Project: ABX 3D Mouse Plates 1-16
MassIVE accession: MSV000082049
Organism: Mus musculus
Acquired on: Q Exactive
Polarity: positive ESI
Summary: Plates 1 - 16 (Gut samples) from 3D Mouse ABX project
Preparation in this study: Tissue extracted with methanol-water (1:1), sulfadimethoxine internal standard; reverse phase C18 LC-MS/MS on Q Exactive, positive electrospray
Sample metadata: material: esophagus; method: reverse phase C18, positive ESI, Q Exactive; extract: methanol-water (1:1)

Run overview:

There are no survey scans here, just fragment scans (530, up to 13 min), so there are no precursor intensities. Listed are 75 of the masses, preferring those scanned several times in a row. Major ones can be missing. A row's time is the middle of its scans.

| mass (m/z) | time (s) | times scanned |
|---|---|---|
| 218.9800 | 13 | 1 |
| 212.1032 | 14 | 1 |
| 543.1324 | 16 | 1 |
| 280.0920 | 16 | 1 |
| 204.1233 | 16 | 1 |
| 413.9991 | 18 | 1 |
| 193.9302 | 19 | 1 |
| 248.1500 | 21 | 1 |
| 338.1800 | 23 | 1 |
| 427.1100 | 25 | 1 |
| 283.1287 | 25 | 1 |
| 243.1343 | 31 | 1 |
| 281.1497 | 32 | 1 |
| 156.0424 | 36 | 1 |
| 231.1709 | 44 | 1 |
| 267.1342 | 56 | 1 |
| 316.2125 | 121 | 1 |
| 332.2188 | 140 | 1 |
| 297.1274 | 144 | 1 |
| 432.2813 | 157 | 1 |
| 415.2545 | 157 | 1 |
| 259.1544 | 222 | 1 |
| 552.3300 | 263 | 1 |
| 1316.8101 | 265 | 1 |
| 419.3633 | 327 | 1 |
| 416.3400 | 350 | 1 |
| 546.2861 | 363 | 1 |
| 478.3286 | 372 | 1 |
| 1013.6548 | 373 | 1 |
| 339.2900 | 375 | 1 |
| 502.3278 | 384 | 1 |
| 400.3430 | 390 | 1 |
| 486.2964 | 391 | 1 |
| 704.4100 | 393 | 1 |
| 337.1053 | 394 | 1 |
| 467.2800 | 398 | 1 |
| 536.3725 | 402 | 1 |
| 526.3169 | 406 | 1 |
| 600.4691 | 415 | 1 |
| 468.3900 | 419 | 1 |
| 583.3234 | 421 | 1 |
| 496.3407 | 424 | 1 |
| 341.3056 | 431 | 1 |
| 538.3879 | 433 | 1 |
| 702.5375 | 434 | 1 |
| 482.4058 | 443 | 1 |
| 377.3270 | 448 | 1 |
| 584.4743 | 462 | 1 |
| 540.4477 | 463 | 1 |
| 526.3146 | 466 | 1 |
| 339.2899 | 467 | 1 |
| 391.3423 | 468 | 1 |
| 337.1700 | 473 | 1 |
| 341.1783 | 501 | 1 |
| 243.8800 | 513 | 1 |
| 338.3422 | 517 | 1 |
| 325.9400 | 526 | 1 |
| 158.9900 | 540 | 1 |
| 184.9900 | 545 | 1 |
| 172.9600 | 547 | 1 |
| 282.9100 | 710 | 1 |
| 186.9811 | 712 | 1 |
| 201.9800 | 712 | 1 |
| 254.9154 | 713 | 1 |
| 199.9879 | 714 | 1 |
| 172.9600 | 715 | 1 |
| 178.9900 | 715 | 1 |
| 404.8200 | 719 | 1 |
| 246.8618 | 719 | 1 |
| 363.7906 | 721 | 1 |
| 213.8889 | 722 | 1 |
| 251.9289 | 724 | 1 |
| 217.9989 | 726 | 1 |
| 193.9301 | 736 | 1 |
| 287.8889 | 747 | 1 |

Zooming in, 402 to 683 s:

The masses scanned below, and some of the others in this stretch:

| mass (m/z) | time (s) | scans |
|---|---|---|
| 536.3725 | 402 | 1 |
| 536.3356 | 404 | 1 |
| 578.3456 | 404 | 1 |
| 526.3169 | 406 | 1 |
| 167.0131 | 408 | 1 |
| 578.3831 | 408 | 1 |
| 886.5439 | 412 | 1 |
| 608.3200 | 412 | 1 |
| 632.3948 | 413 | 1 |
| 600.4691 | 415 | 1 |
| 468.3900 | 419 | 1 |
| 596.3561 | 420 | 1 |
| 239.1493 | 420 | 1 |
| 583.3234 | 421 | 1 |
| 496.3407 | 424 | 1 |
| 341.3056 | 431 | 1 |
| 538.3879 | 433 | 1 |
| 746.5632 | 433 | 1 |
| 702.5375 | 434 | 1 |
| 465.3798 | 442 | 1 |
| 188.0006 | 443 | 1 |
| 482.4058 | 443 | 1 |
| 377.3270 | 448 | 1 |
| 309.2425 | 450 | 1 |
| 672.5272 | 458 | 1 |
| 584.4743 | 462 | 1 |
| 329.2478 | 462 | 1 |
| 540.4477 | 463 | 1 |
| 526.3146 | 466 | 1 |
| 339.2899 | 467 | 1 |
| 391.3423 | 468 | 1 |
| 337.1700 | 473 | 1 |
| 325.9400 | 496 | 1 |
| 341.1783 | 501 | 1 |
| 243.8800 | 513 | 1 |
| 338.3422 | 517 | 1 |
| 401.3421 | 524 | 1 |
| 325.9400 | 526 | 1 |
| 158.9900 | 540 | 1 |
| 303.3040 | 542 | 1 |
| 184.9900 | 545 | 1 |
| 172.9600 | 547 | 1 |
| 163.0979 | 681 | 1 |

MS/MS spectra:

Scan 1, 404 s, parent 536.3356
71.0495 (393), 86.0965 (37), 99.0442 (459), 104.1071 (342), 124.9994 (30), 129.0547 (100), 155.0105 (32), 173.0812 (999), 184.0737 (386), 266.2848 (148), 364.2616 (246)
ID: Composition C26H51NO8P+; not identified further. Likely class: Glycerophospholipids.
Peak formulas, by exact mass:
71.0495: C4H7O+
99.0442: C5H7O2+
104.1071: C5H14NO+
129.0547: C6H9O3+
173.0812: C8H13O4+
184.0737: C5H15NO4P+
266.2848: C18H36N+
364.2616: C18H39NO4P+

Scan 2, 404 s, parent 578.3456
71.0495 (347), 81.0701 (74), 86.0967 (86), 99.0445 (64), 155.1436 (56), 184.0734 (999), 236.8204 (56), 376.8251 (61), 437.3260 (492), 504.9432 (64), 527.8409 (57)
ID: Composition C28H53NO9P+; not identified further. Likely class: Glycerophospholipids.
Peak formulas, by exact mass:
71.0495: C4H7O+
81.0701: C6H9+
86.0967: C5H12N+
99.0445: C5H7O2+
155.1436: C10H19O+
184.0734: C5H15NO4P+
437.3260: C26H45O5+

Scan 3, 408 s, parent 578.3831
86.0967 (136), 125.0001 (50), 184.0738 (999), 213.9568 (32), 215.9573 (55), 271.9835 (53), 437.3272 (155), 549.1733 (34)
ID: C29H57NO8P+; most likely C29H56NO8P as [M+H]+. No structure assigned.
Peak formulas, by exact mass:
86.0967: C5H12N+
125.0001: C2H6O4P+
184.0738: C5H15NO4P+
437.3272: C26H45O5+

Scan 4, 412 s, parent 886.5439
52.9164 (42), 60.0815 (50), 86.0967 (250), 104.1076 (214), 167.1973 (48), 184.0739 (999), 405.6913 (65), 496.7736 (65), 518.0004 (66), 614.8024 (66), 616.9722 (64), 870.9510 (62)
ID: Low-mass fragments fit 104.1076 C5H14NO+, 86.0967 C5H12N+, 60.0815 C3H10N+. No formula scored well. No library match.

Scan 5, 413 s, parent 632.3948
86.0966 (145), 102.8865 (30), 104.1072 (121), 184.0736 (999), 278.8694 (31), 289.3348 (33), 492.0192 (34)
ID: Probably PS 26:1, C32H60NO10P, as [M+H-H2O]+.
Peak formulas, by exact mass:
86.0966: C5H12N+
104.1072: C5H14NO+
184.0736: C5H15NO4P+

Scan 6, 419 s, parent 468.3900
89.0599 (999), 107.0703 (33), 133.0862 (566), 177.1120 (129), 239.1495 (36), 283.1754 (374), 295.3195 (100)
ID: C24H54NO7+; most likely C24H50O7 as [M+NH4]+. No structure assigned. Likely class: Organooxygen compounds.
Chance of each structure for C24H50O7 [M+NH4]+:
Hexaethylene glycol monododecyl ether, CCCCCCCCCCCCOCCOCCOCCOCCOCCOCCO (15%)
CCCCCCCCCCC(C)OCCOCCOCCOCCOCCOCCO (in silico) (5%)
CCCCCCCC(CCCC)OCCOCCOCCOCCOCCOCCO (4%)
other (76%)
Peak formulas, by exact mass:
283.1754: C12H27O7+

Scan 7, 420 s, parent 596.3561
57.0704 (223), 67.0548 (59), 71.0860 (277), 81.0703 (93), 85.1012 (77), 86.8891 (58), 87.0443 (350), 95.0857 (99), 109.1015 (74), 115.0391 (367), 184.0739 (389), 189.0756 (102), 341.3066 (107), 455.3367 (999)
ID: Composition C28H55NO10P+; not identified further.
Peak formulas, by exact mass:
57.0704: C4H9+
67.0548: C5H7+
71.0860: C5H11+
81.0703: C6H9+
85.1012: C6H13+
87.0443: C4H7O2+
95.0857: C7H11+
109.1015: C8H13+
115.0391: C5H7O3+
184.0739: C5H15NO4P+
189.0756: C8H13O5+
341.3066: C21H41O3+
455.3367: C26H47O6+

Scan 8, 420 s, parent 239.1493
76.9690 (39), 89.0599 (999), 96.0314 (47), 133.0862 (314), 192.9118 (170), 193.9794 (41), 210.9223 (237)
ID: Composition C10H23O6+; not identified further. Possibly formed in the source.
Peak formulas, by exact mass:
89.0599: C4H9O2+
133.0862: C6H13O3+

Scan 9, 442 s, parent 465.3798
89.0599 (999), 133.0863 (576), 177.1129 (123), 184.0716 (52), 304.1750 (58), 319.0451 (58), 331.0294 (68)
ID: C25H53O7+; most likely C25H52O7 as [M+H]+. No structure assigned.
Chance of each structure for C25H52O7 [M+H]+:
CCCCCCCCCCCCCOCCOCCOCCOCCOCCOCCO (18%)
CCCCCCCCCCCC(C)OCCOCCOCCOCCOCCOCCO (in silico) (9%)
other (73%)

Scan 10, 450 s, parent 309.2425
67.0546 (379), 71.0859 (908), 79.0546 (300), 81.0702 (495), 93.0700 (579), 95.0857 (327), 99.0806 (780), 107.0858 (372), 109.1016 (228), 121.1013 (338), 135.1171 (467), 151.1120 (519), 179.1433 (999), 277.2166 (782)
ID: Composition C19H33O3+; not identified further.
Peak formulas, by exact mass:
67.0546: C5H7+
71.0859: C5H11+
79.0546: C6H7+
81.0702: C6H9+
93.0700: C7H9+
95.0857: C7H11+
99.0806: C6H11O+
107.0858: C8H11+
109.1016: C8H13+
121.1013: C9H13+
135.1171: C10H15+
151.1120: C10H15O+
179.1433: C12H19O+
277.2166: C18H29O2+ (loss of CH4O)

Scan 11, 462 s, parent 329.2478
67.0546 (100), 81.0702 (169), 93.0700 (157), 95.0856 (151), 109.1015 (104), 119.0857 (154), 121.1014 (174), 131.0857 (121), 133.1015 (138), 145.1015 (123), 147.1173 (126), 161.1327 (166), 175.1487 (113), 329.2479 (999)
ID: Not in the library, but it fragments like 2-Androstenone (CC12CCC3C(CCC4CC=CCC43C)C1CCC2=O) offset by +56.0262 = +C3H4O. Ion C22H33O2+, neutral C22H32O2. The formula is firmer than the structure.
Peak formulas, by exact mass:
67.0546: C5H7+
81.0702: C6H9+
93.0700: C7H9+
95.0856: C7H11+
109.1015: C8H13+
119.0857: C9H11+
121.1014: C9H13+
131.0857: C10H11+
133.1015: C10H13+
145.1015: C11H13+
147.1173: C11H15+
161.1327: C12H17+
175.1487: C13H19+
329.2479: C22H33O2+ precursor

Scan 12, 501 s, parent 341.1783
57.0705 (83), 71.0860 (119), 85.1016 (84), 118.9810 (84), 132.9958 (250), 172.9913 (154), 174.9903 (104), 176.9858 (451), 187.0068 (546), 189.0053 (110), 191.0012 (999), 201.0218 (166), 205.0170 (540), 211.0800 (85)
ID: Low-mass fragments fit 85.1016 C6H13+, 71.0860 C5H11+, 57.0705 C4H9+. No formula scored well. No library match.

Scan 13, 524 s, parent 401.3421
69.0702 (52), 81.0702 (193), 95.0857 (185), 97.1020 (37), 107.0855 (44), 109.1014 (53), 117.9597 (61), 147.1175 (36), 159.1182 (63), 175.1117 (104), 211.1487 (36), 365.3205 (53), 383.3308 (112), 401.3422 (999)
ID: Composition C27H45O2+; not identified further.
Peak formulas, by exact mass:
69.0702: C5H9+
81.0702: C6H9+
95.0857: C7H11+
97.1020: C7H13+
107.0855: C8H11+
109.1014: C8H13+
147.1175: C11H15+
175.1117: C12H15O+
211.1487: C16H19+
365.3205: C27H41+ (loss of 2 H2O)
383.3308: C27H43O+ (loss of H2O)
401.3422: C27H45O2+ precursor

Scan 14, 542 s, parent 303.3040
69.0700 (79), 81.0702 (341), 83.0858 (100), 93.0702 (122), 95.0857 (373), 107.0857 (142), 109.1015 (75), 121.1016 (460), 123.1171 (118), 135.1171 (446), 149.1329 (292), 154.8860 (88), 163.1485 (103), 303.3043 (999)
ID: Composition C22H39+; not identified further.
Chance of each structure for C22H40O [M+H-H2O]+:
2-ethyl-3-[(2Z,5Z)-octadeca-2,5-dienyl]oxirane, CCCCCCCCCCCCC=CCC=CCC1OC1CC (5%)
CCC=CCC=CCC=CC(O)CCCCCCCCCCC (in silico) (3%)
2-dodecyl-3-[(2Z,5Z)-octa-2,5-dienyl]oxirane, CCC=CCC=CCC1OC1CCCCCCCCCCCC (3%)
other (89%)
Peak formulas, by exact mass:
69.0700: C5H9+
81.0702: C6H9+
83.0858: C6H11+
93.0702: C7H9+
95.0857: C7H11+
107.0857: C8H11+
109.1015: C8H13+
121.1016: C9H13+
123.1171: C9H15+
135.1171: C10H15+
149.1329: C11H17+
163.1485: C12H19+
303.3043: C22H39+ precursor

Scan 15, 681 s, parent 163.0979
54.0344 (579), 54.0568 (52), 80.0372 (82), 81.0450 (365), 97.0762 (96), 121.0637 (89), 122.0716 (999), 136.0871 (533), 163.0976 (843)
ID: Composition C8H11N4+; not identified further.
Peak formulas, by exact mass:
54.0344: C3H4N+
81.0450: C4H5N2+ (loss of C4H6N2)
97.0762: C5H9N2+ (loss of C3H2N2)
122.0716: C6H8N3+ (loss of C2H3N)
136.0871: C7H10N3+ (loss of HCN)
163.0976: C8H11N4+ precursor

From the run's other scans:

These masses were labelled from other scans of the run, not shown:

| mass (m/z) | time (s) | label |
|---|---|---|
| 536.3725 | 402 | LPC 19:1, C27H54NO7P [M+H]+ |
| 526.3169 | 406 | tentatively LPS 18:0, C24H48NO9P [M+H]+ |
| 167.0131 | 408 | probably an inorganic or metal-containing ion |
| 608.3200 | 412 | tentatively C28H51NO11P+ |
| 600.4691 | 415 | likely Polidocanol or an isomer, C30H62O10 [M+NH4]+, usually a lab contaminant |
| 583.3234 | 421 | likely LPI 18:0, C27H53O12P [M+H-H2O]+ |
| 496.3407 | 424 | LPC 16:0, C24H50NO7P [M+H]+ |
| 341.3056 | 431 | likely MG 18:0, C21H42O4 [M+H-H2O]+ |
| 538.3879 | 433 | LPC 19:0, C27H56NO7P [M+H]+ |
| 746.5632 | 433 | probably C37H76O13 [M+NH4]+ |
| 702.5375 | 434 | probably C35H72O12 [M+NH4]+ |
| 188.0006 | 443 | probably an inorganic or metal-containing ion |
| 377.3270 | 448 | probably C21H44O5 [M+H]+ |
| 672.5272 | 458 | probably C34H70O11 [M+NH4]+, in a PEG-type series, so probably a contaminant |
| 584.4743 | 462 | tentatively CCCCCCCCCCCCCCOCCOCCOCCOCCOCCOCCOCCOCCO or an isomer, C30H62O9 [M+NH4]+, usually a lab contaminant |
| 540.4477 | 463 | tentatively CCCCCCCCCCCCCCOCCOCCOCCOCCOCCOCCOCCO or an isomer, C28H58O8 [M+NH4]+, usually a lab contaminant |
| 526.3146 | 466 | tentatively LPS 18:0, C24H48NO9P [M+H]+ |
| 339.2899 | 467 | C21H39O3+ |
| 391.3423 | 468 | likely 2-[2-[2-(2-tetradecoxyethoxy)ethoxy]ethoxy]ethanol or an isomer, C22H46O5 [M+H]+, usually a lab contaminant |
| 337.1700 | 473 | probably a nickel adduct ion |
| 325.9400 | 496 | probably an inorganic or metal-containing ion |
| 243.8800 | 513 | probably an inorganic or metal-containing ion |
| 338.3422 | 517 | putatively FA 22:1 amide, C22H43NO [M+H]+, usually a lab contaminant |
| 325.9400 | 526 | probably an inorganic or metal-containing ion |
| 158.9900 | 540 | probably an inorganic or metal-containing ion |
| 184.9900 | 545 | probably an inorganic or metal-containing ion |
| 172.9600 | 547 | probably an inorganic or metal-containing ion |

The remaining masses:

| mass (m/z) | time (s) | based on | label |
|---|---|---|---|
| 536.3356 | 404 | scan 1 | C26H51NO8P+ |
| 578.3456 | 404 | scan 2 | C28H53NO9P+ |
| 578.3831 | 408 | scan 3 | probably C29H56NO8P [M+H]+ |
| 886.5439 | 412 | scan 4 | not assigned |
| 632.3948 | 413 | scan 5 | likely PS 26:1, C32H60NO10P [M+H-H2O]+ |
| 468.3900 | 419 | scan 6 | probably C24H50O7 [M+NH4]+, in a PEG-type series, so probably a contaminant |
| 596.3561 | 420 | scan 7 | C28H55NO10P+ |
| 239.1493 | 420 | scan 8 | C10H23O6+ |
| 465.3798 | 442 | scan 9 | probably C25H52O7 [M+H]+ |
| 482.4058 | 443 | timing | probably [M+NH4]+ of the molecule that gives 465.3798 (C25H52O7) |
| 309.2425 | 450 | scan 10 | C19H33O3+ |
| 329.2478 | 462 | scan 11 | C22H33O2+ |
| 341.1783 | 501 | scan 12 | not assigned |
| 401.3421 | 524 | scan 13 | C27H45O2+ |
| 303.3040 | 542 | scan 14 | C22H39+ |
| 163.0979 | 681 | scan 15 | C8H11N4+ |

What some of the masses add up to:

- At 442 s, 2 masses probably come from one molecule, C25H52O7: 465.3798 [M+H]+ and 482.4058 [M+NH4]+.